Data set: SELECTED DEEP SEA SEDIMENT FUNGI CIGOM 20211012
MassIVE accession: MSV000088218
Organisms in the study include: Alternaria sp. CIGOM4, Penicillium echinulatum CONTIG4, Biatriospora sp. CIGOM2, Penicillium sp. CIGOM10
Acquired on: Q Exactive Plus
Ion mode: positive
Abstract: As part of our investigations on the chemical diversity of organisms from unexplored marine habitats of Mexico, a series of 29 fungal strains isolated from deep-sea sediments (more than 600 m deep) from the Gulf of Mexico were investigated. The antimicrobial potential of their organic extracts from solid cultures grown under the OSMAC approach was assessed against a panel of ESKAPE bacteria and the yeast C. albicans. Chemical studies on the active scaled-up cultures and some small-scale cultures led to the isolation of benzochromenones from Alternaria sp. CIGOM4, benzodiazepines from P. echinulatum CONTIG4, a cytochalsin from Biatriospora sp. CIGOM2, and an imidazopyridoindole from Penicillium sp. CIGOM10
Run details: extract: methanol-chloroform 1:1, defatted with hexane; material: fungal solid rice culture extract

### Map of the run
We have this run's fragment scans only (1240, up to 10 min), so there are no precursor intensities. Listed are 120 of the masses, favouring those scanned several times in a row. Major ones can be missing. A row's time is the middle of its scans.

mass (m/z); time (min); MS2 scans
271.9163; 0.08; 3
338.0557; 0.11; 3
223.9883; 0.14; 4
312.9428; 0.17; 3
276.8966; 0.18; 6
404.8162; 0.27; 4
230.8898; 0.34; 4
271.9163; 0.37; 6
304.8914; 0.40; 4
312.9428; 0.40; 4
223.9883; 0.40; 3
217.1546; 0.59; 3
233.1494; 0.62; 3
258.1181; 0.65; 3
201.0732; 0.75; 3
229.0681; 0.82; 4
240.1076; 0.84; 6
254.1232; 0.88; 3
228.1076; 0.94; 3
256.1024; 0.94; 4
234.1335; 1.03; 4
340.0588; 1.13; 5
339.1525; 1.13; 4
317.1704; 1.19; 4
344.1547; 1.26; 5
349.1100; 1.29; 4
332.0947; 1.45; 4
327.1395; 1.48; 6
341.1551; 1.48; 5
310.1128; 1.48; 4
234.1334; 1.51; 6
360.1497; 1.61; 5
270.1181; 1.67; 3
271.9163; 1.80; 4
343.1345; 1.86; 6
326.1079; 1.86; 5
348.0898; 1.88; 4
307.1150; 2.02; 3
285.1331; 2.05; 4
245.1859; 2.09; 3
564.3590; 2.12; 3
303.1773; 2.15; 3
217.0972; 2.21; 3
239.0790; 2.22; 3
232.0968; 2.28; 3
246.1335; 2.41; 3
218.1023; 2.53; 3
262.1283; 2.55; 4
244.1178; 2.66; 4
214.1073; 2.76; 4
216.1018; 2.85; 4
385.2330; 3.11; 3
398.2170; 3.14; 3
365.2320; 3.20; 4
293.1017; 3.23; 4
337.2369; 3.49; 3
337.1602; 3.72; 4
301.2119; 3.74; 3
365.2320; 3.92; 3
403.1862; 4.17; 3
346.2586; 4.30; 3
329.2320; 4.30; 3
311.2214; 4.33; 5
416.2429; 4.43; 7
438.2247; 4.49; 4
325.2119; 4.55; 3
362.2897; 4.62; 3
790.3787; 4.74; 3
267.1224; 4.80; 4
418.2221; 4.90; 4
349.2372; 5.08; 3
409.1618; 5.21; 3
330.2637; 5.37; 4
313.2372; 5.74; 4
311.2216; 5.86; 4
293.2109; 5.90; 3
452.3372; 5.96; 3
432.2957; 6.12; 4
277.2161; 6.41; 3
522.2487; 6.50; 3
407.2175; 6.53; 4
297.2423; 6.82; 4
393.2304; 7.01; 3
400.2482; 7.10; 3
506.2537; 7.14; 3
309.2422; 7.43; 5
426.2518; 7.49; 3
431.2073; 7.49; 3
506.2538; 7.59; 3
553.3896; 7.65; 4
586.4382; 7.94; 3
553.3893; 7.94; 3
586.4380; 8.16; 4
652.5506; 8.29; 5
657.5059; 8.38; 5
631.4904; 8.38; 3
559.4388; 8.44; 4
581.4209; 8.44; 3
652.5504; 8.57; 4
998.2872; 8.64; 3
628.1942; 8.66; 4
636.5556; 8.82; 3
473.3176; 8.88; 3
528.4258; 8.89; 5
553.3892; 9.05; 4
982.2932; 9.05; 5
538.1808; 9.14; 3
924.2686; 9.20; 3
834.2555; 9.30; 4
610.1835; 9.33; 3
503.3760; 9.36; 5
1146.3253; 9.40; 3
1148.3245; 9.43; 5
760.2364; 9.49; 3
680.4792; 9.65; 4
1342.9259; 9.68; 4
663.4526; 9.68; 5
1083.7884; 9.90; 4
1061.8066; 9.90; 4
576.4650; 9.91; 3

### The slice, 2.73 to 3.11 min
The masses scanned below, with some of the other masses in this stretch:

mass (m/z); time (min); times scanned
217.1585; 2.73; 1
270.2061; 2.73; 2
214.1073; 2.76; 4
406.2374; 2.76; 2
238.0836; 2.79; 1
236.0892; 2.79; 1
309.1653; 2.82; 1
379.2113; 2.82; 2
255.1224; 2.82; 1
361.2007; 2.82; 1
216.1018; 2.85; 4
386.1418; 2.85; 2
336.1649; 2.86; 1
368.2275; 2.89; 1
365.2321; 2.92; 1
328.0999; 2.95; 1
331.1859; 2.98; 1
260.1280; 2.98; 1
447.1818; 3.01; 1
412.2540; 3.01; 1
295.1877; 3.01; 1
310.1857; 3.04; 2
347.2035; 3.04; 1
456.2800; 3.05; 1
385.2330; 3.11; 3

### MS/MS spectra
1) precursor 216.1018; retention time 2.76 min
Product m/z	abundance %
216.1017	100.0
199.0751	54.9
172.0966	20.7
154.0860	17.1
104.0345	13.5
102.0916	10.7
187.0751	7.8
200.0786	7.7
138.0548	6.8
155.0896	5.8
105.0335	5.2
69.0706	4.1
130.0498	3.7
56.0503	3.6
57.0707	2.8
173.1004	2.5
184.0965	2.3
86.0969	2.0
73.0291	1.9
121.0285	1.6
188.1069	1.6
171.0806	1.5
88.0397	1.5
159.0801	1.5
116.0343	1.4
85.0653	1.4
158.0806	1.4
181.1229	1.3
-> Composition C13H14NO2+; not identified further.

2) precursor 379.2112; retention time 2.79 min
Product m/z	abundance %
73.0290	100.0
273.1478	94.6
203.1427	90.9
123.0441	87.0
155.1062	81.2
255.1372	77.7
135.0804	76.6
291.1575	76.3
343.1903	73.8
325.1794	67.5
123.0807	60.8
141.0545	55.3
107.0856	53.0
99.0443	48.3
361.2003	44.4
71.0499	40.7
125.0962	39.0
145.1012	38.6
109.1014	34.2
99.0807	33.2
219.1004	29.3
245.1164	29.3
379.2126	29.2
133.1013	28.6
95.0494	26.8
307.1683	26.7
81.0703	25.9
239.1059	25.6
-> Ion C21H31O6+, likely [M+H]+ of C21H30O6; structure open.
Peak formulas, by exact mass:
- m/z 71.0499 C4H7O+
- m/z 73.0290 C3H5O2+
- m/z 81.0703 C6H9+
- m/z 95.0494 C6H7O+
- m/z 99.0443 C5H7O2+
- m/z 99.0807 C6H11O+
- m/z 107.0856 C8H11+
- m/z 109.1014 C8H13+
- m/z 123.0441 C7H7O2+
- m/z 123.0807 C8H11O+
- m/z 125.0962 C8H13O+
- m/z 133.1013 C10H13+
- m/z 135.0804 C9H11O+
- m/z 141.0545 C7H9O3+
- m/z 145.1012 C11H13+
- m/z 155.1062 C9H15O2+
- m/z 203.1427 C14H19O+
- m/z 343.1903 C21H27O4+ loss of 2 H2O
- m/z 379.2126 C21H31O6+ (precursor)

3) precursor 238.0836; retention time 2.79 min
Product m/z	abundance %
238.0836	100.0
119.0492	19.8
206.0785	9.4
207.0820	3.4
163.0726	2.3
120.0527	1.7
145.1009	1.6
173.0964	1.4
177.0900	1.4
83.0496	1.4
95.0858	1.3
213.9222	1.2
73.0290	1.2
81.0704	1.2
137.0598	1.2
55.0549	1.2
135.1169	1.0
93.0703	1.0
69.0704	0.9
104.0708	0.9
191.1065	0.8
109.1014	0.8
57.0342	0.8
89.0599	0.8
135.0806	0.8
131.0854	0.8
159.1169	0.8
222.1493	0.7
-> Composition C13H13NNaO2+; not identified further. Another ion of the same compound would help confirm this.
Peak formulas, by exact mass:
- m/z 55.0549 C4H7+
- m/z 57.0342 C3H5O+
- m/z 69.0704 C5H9+
- m/z 73.0290 C3H5O2+
- m/z 81.0704 C6H9+
- m/z 83.0496 C5H7O+
- m/z 93.0703 C7H9+
- m/z 95.0858 C7H11+
- m/z 119.0492 C8H7O+
- m/z 137.0598 C8H9O2+
- m/z 145.1009 C11H13+ loss of C2NNaO2
- m/z 173.0964 C12H13O+ loss of CNNaO
- m/z 238.0836 C13H13NNaO2+ (precursor)

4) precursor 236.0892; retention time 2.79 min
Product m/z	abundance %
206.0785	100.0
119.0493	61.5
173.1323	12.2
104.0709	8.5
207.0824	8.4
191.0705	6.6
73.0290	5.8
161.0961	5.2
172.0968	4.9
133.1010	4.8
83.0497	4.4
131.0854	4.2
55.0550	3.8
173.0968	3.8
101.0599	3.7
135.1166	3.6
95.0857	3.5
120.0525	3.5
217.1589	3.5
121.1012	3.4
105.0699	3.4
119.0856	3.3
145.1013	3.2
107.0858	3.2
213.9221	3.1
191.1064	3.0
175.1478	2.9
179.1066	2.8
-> Composition C10H15NNaO4+; not identified further. Another ion of the same compound would help confirm this.
Peak formulas, by exact mass:
- m/z 73.0290 C3H5O2+
- m/z 83.0497 C5H7O+
- m/z 104.0709 C4H10NO2+
- m/z 119.0493 C8H7O+
- m/z 172.0968 C8H14NO3+ loss of C2HNaO
- m/z 206.0785 C9H13NNaO3+ loss of CH2O

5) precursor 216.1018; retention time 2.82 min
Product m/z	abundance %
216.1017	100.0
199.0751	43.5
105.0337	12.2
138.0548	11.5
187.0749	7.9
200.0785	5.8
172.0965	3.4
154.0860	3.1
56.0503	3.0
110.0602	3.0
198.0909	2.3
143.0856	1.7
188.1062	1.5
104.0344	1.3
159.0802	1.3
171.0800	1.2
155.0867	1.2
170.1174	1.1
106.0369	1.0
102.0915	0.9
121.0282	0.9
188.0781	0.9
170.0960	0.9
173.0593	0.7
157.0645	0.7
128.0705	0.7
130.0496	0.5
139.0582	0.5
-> Ion C13H14NO2+, likely [M+H]+ of C13H13NO2; structure open.
Peak formulas, by exact mass:
- m/z 56.0503 C3H6N+
- m/z 105.0337 C7H5O+
- m/z 110.0602 C6H8NO+
- m/z 138.0548 C7H8NO2+ loss of C6H6
- m/z 187.0749 C12H11O2+ loss of CH3N
- m/z 198.0909 C13H12NO+ loss of H2O
- m/z 199.0751 C13H11O2+ loss of NH3
- m/z 216.1017 C13H14NO2+ (precursor)

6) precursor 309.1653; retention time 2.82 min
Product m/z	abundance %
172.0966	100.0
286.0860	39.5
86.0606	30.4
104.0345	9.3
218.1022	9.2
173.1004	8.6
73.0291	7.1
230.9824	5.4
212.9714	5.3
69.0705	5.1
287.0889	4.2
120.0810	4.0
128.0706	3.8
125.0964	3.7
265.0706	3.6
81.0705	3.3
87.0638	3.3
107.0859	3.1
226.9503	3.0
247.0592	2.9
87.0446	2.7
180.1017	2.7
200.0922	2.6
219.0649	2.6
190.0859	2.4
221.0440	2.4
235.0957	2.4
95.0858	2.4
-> Fragments with one fitting formula: 104.0345 C3H6NO3+, 86.0606 C4H8NO+.

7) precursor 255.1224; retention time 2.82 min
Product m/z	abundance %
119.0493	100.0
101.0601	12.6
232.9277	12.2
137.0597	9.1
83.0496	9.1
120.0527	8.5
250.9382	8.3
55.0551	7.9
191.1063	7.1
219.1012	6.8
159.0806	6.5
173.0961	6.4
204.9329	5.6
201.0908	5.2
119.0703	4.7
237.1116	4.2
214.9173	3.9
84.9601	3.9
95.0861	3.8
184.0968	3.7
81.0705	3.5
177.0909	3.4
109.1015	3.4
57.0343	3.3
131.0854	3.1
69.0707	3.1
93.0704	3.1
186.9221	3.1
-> Ion C13H19O5+, likely [M+H]+ of C13H18O5; structure open.
Structure candidates for C13H18O5 [M+H]+, most likely first:
- [3-hydroxy-2,2-bis(hydroxymethyl)propyl] 4-methylbenzoate, Cc1ccc(C(=O)OCC(CO)(CO)CO)cc1 0.38
- not listed 0.62
Peak formulas, by exact mass:
- m/z 55.0551 C4H7+
- m/z 83.0496 C5H7O+
- m/z 101.0601 C5H9O2+
- m/z 119.0493 C8H7O+
- m/z 119.0703 C5H11O3+
- m/z 137.0597 C8H9O2+
- m/z 159.0806 C11H11O+
- m/z 173.0961 C12H13O+
- m/z 191.1063 C12H15O2+ loss of CH2O2 + H2O
- m/z 201.0908 C13H13O2+ loss of 3 H2O
- m/z 219.1012 C13H15O3+ loss of 2 H2O

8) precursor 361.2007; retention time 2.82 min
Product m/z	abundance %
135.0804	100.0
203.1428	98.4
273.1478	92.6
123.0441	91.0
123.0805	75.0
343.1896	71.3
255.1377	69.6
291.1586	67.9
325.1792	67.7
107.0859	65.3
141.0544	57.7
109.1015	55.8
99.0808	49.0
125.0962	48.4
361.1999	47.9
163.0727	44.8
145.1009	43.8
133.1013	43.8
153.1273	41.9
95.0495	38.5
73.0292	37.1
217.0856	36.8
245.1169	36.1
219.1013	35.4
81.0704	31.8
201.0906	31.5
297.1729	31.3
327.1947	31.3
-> Appears at about the same time as scan 2, and the two masses fit one molecule, C21H30O6, as [M+H]+ there and [M+H-H2O]+ here. That would make the ion C21H29O5+.
Peak formulas, by exact mass:
- m/z 73.0292 C3H5O2+
- m/z 81.0704 C6H9+
- m/z 95.0495 C6H7O+
- m/z 99.0808 C6H11O+
- m/z 107.0859 C8H11+
- m/z 109.1015 C8H13+
- m/z 123.0441 C7H7O2+
- m/z 123.0805 C8H11O+
- m/z 125.0962 C8H13O+
- m/z 133.1013 C10H13+
- m/z 135.0804 C9H11O+
- m/z 141.0544 C7H9O3+
- m/z 145.1009 C11H13+
- m/z 153.1273 C10H17O+
- m/z 201.0906 C13H13O2+
- m/z 203.1428 C14H19O+
- m/z 217.0856 C13H13O3+
- m/z 219.1013 C13H15O3+
- m/z 245.1169 C15H17O3+
- m/z 255.1377 C17H19O2+
- m/z 361.1999 C21H29O5+ (precursor)

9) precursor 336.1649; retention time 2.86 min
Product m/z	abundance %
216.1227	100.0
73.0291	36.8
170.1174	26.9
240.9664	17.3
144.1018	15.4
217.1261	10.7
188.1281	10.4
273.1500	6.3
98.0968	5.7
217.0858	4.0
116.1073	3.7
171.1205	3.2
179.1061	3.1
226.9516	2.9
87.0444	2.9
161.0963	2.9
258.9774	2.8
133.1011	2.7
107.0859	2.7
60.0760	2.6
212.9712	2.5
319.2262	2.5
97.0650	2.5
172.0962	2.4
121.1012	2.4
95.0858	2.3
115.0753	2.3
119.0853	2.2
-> Best ion formula, uncertain: C14H26NO8+.
Peak formulas, by exact mass:
- m/z 73.0291 C3H5O2+
- m/z 98.0968 C6H12N+
- m/z 144.1018 C7H14NO2+
- m/z 170.1174 C9H16NO2+
- m/z 188.1281 C9H18NO3+
- m/z 216.1227 C10H18NO4+
- m/z 217.0858 C13H13O3+

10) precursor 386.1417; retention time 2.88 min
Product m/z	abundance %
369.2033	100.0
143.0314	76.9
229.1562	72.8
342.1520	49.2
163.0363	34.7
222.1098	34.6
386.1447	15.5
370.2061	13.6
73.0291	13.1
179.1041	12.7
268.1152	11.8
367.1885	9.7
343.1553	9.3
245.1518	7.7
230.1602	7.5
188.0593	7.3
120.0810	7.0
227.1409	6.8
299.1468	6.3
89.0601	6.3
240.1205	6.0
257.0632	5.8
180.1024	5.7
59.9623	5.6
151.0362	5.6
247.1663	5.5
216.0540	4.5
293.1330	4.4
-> Losses from the precursor: CO2 to 342.1520. Fragments with one fitting formula: 120.0810 C8H10N+, 89.0601 C4H9O2+.

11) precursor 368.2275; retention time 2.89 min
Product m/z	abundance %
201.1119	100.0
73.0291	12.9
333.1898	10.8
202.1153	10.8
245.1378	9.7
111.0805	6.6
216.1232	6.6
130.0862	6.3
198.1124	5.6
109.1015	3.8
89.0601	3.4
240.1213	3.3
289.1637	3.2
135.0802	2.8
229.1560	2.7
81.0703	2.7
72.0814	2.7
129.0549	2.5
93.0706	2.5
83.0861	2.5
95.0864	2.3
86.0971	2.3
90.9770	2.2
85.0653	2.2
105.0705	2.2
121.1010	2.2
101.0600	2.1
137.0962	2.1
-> Ion C16H34NO8+, likely [M+NH4]+ of C16H30O8; structure open.
Structure candidates for C16H30O8 [M+NH4]+, most likely first:
- O=C(O)CCCCCCC(=O)OCCOCCOCCOCCO 0.48
- O=C(CCCCCCC(=O)OCCOCCO)OCCOCCO (in silico) 0.05
- not listed 0.47
Peak formulas, by exact mass:
- m/z 73.0291 C3H5O2+
- m/z 111.0805 C7H11O+
- m/z 198.1124 C10H16NO3+
- m/z 201.1119 C10H17O4+

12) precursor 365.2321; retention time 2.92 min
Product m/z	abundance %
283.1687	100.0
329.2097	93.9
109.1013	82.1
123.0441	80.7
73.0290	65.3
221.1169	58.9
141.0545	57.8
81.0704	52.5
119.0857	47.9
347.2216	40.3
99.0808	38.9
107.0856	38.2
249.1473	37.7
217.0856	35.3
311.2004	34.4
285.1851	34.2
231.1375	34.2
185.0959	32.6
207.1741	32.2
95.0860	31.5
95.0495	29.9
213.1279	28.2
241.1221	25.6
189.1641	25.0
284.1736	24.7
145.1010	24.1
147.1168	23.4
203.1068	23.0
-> Ion C21H33O5+, likely [M+H]+ of C21H32O5; structure open.
Peak formulas, by exact mass:
- m/z 73.0290 C3H5O2+
- m/z 81.0704 C6H9+
- m/z 95.0495 C6H7O+
- m/z 95.0860 C7H11+
- m/z 99.0808 C6H11O+
- m/z 107.0856 C8H11+
- m/z 109.1013 C8H13+
- m/z 119.0857 C9H11+
- m/z 123.0441 C7H7O2+
- m/z 141.0545 C7H9O3+
- m/z 145.1010 C11H13+
- m/z 147.1168 C11H15+
- m/z 185.0959 C13H13O+
- m/z 189.1641 C14H21+
- m/z 203.1068 C13H15O2+
- m/z 207.1741 C14H23O+
- m/z 221.1169 C13H17O3+
- m/z 285.1851 C19H25O2+
- m/z 311.2004 C21H27O2+ loss of 3 H2O
- m/z 347.2216 C21H31O4+ loss of H2O

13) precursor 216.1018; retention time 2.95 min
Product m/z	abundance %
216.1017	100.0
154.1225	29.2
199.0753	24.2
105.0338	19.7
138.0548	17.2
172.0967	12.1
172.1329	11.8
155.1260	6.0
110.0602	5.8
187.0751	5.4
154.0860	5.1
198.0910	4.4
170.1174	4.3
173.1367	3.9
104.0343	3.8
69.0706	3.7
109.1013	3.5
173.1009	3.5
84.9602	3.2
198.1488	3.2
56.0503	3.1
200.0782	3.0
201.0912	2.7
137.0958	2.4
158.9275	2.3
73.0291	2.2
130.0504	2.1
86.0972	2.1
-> Best ion formula, uncertain: C13H14NO2+.

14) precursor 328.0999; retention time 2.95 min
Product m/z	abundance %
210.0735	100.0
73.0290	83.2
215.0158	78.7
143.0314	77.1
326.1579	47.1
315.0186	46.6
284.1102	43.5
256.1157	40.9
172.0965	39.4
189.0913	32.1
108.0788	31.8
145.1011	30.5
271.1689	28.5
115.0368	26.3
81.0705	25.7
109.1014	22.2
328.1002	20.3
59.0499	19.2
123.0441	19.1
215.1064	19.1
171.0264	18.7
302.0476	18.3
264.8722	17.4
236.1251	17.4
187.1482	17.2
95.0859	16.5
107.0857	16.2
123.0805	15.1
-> Losses from the precursor: CO2 to 284.1102. Fragments with one fitting formula: 145.1011 C11H13+, 123.0805 C8H11O+, 123.0441 C7H7O2+, 109.1014 C8H13+, 107.0857 C8H11+, 95.0859 C7H11+, 81.0705 C6H9+, 73.0290 C3H5O2+.

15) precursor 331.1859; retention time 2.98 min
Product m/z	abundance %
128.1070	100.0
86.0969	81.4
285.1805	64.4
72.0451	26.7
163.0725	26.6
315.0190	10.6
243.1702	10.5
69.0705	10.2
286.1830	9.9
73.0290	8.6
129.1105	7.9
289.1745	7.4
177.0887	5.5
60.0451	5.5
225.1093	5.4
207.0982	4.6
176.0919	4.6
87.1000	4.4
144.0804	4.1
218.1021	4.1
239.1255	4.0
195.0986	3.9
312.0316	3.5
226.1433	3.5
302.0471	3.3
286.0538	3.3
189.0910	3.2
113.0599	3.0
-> Ion C15H27N2O6+, likely [M+H]+ of C15H26N2O6; structure open.
Peak formulas, by exact mass:
- m/z 60.0451 C2H6NO+
- m/z 69.0705 C5H9+
- m/z 72.0451 C3H6NO+
- m/z 73.0290 C3H5O2+
- m/z 86.0969 C5H12N+
- m/z 128.1070 C7H14NO+
- m/z 144.0804 C10H10N+
- m/z 163.0725 C5H11N2O4+
- m/z 176.0919 C7H14NO4+
- m/z 207.0982 C7H15N2O5+
- m/z 218.1021 C9H16NO5+
- m/z 225.1093 C7H17N2O6+
- m/z 243.1702 C12H23N2O3+ loss of C3H4O3

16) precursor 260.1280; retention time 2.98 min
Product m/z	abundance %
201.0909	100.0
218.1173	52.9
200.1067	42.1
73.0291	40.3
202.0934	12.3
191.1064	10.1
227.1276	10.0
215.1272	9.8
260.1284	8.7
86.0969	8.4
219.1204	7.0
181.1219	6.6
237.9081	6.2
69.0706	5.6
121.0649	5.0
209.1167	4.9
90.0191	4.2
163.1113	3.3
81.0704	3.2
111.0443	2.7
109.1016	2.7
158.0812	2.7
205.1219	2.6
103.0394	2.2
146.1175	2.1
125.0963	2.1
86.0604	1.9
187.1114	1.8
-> Ion C15H18NO3+, likely [M+H]+ of C15H17NO3; structure open.
Structure candidates for C15H17NO3 [M+H]+, most likely first:
- CC(=O)NCCc1coc2ccc3c(c12)CCCO3 0.14
- CC(=O)NCCC1CC(=O)c2ccc3c(c21)CCO3 (in silico) 0.13
- N-[2-(3-hydroxy-7-methoxynaphthalen-1-yl)ethyl]acetamide, COc1ccc2cc(O)cc(CCNC(C)=O)c2c1 0.11
- C=CCc1c(O)ccc2occ(CCNC(C)=O)c12 0.05
- CC(=O)NCCc1coc2ccc3c(c12)CC(C)O3 0.05
- not listed 0.52
Peak formulas, by exact mass:
- m/z 69.0706 C5H9+
- m/z 73.0291 C3H5O2+
- m/z 86.0969 C5H12N+
- m/z 90.0191 C2H4NO3+
- m/z 121.0649 C8H9O+
- m/z 191.1064 C12H15O2+ loss of C3H3NO
- m/z 200.1067 C13H14NO+ loss of C2H4O2
- m/z 201.0909 C13H13O2+ loss of C2H5NO
- m/z 218.1173 C13H16NO2+ loss of C2H2O
- m/z 260.1284 C15H18NO3+ (precursor)

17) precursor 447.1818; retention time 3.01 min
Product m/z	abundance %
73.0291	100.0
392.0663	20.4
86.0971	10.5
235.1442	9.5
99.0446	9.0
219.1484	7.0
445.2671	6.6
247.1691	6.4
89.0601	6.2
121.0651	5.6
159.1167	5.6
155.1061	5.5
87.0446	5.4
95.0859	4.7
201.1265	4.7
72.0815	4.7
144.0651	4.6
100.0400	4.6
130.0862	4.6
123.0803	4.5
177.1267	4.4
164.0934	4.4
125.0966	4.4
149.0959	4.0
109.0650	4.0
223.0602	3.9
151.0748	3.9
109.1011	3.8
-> Fragments with one fitting formula: 121.0651 C8H9O+, 99.0446 C5H7O2+, 89.0601 C4H9O2+, 87.0446 C4H7O2+, 86.0971 C5H12N+.

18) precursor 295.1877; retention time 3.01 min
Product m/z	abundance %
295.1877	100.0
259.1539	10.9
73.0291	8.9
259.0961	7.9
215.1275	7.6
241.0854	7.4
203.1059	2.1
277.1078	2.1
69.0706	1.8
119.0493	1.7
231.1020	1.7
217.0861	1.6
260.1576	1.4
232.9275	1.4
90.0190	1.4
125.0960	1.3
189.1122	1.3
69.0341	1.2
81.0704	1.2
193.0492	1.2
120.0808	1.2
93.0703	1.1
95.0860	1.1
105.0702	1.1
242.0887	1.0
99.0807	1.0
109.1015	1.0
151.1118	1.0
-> Fragments with one fitting formula: 125.0960 C8H13O+, 120.0808 C8H10N+, 109.1015 C8H13+, 99.0807 C6H11O+, 95.0860 C7H11+, 93.0703 C7H9+, 81.0704 C6H9+, 69.0341 C4H5O+.

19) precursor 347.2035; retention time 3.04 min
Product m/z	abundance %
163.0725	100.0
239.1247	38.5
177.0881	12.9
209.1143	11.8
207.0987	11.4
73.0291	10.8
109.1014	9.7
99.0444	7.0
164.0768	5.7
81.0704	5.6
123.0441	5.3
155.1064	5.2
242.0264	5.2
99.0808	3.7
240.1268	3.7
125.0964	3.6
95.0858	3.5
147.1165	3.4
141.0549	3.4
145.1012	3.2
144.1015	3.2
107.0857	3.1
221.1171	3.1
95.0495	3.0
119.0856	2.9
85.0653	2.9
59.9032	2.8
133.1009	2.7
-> Tentatively COCNc1nc(N(COC)COC)nc(N(COC)COC)n1 (C13H26N6O5, [M+H]+).
Structure candidates for C13H26N6O5 [M+H]+, most likely first:
- COCNc1nc(N(COC)COC)nc(N(COC)COC)n1 0.64
- not listed 0.36
Peak formulas, by exact mass:
- m/z 73.0291 C3H5O2+
- m/z 81.0704 C6H9+
- m/z 99.0444 C5H7O2+
- m/z 109.1014 C8H13+
- m/z 123.0441 C7H7O2+
- m/z 155.1064 C9H15O2+
- m/z 207.0987 C7H15N2O5+
- m/z 209.1143 C7H17N2O5+

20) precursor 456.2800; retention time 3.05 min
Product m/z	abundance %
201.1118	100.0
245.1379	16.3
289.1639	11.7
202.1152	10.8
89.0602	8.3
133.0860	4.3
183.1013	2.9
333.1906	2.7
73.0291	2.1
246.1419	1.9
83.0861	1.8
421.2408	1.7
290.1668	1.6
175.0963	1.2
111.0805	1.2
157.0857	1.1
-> Ion C20H42NO10+, likely [M+NH4]+ of C20H38O10; structure open.
Structure candidates for C20H38O10 [M+NH4]+, most likely first:
- O=C(O)CCCCCCC(=O)OCCOCCOCCOCCOCCOCCO (in silico) 0.18
- not listed 0.82
Peak formulas, by exact mass:
- m/z 89.0602 C4H9O2+
- m/z 133.0860 C6H13O3+
- m/z 201.1118 C10H17O4+

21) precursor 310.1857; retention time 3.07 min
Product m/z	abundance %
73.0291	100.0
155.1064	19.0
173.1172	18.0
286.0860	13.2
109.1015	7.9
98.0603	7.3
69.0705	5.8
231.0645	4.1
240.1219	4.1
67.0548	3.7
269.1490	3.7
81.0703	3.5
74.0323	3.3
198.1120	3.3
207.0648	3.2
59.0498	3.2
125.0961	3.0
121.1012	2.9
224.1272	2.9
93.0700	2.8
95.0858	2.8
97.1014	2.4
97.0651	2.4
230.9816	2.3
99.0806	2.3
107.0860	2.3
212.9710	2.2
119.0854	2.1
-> Fragments with one fitting formula: 173.1172 C9H17O3+, 109.1015 C8H13+, 98.0603 C5H8NO+, 69.0705 C5H9+.

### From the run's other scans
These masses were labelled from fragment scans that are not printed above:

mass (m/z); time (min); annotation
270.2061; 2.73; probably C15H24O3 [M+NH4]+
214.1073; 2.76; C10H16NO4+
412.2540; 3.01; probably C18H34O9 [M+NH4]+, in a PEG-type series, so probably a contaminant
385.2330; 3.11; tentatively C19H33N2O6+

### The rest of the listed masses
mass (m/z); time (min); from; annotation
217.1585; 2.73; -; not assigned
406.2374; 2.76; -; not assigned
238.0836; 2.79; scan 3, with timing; probably [M+Na]+ of the molecule that gives 216.1018 (C13H13NO2)
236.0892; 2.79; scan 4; probably C10H15NNaO4+
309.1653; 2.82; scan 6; not assigned
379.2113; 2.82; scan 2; probably C21H30O6 [M+H]+
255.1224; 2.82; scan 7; probably C13H18O5 [M+H]+
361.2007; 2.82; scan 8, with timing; probably [M+H-H2O]+ of the molecule that gives 379.2113 (C21H30O6)
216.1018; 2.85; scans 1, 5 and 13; probably C13H13NO2 [M+H]+
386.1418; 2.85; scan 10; not assigned
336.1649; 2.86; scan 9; tentatively C14H26NO8+
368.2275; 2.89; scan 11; probably C16H30O8 [M+NH4]+, in a PEG-type series, so probably a contaminant
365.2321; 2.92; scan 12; probably C21H32O5 [M+H]+
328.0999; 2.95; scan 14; not assigned
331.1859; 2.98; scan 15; probably C15H26N2O6 [M+H]+
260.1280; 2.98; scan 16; probably C15H17NO3 [M+H]+
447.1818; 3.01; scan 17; not assigned
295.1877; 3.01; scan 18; not assigned
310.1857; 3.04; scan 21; not assigned
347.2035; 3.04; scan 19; tentatively COCNc1nc(N(COC)COC)nc(N(COC)COC)n1, C13H26N6O5 [M+H]+, usually a lab contaminant
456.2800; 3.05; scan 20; probably C20H38O10 [M+NH4]+, in a PEG-type series, so probably a contaminant

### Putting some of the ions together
- At 2.82 min, 2 masses probably come from one molecule, C21H30O6: 379.2113 [M+H]+ and 361.2007 [M+H-H2O]+.
- At 2.85 min, 2 masses probably come from one molecule, C13H13NO2: 216.1018 [M+H]+ and 238.0836 [M+Na]+.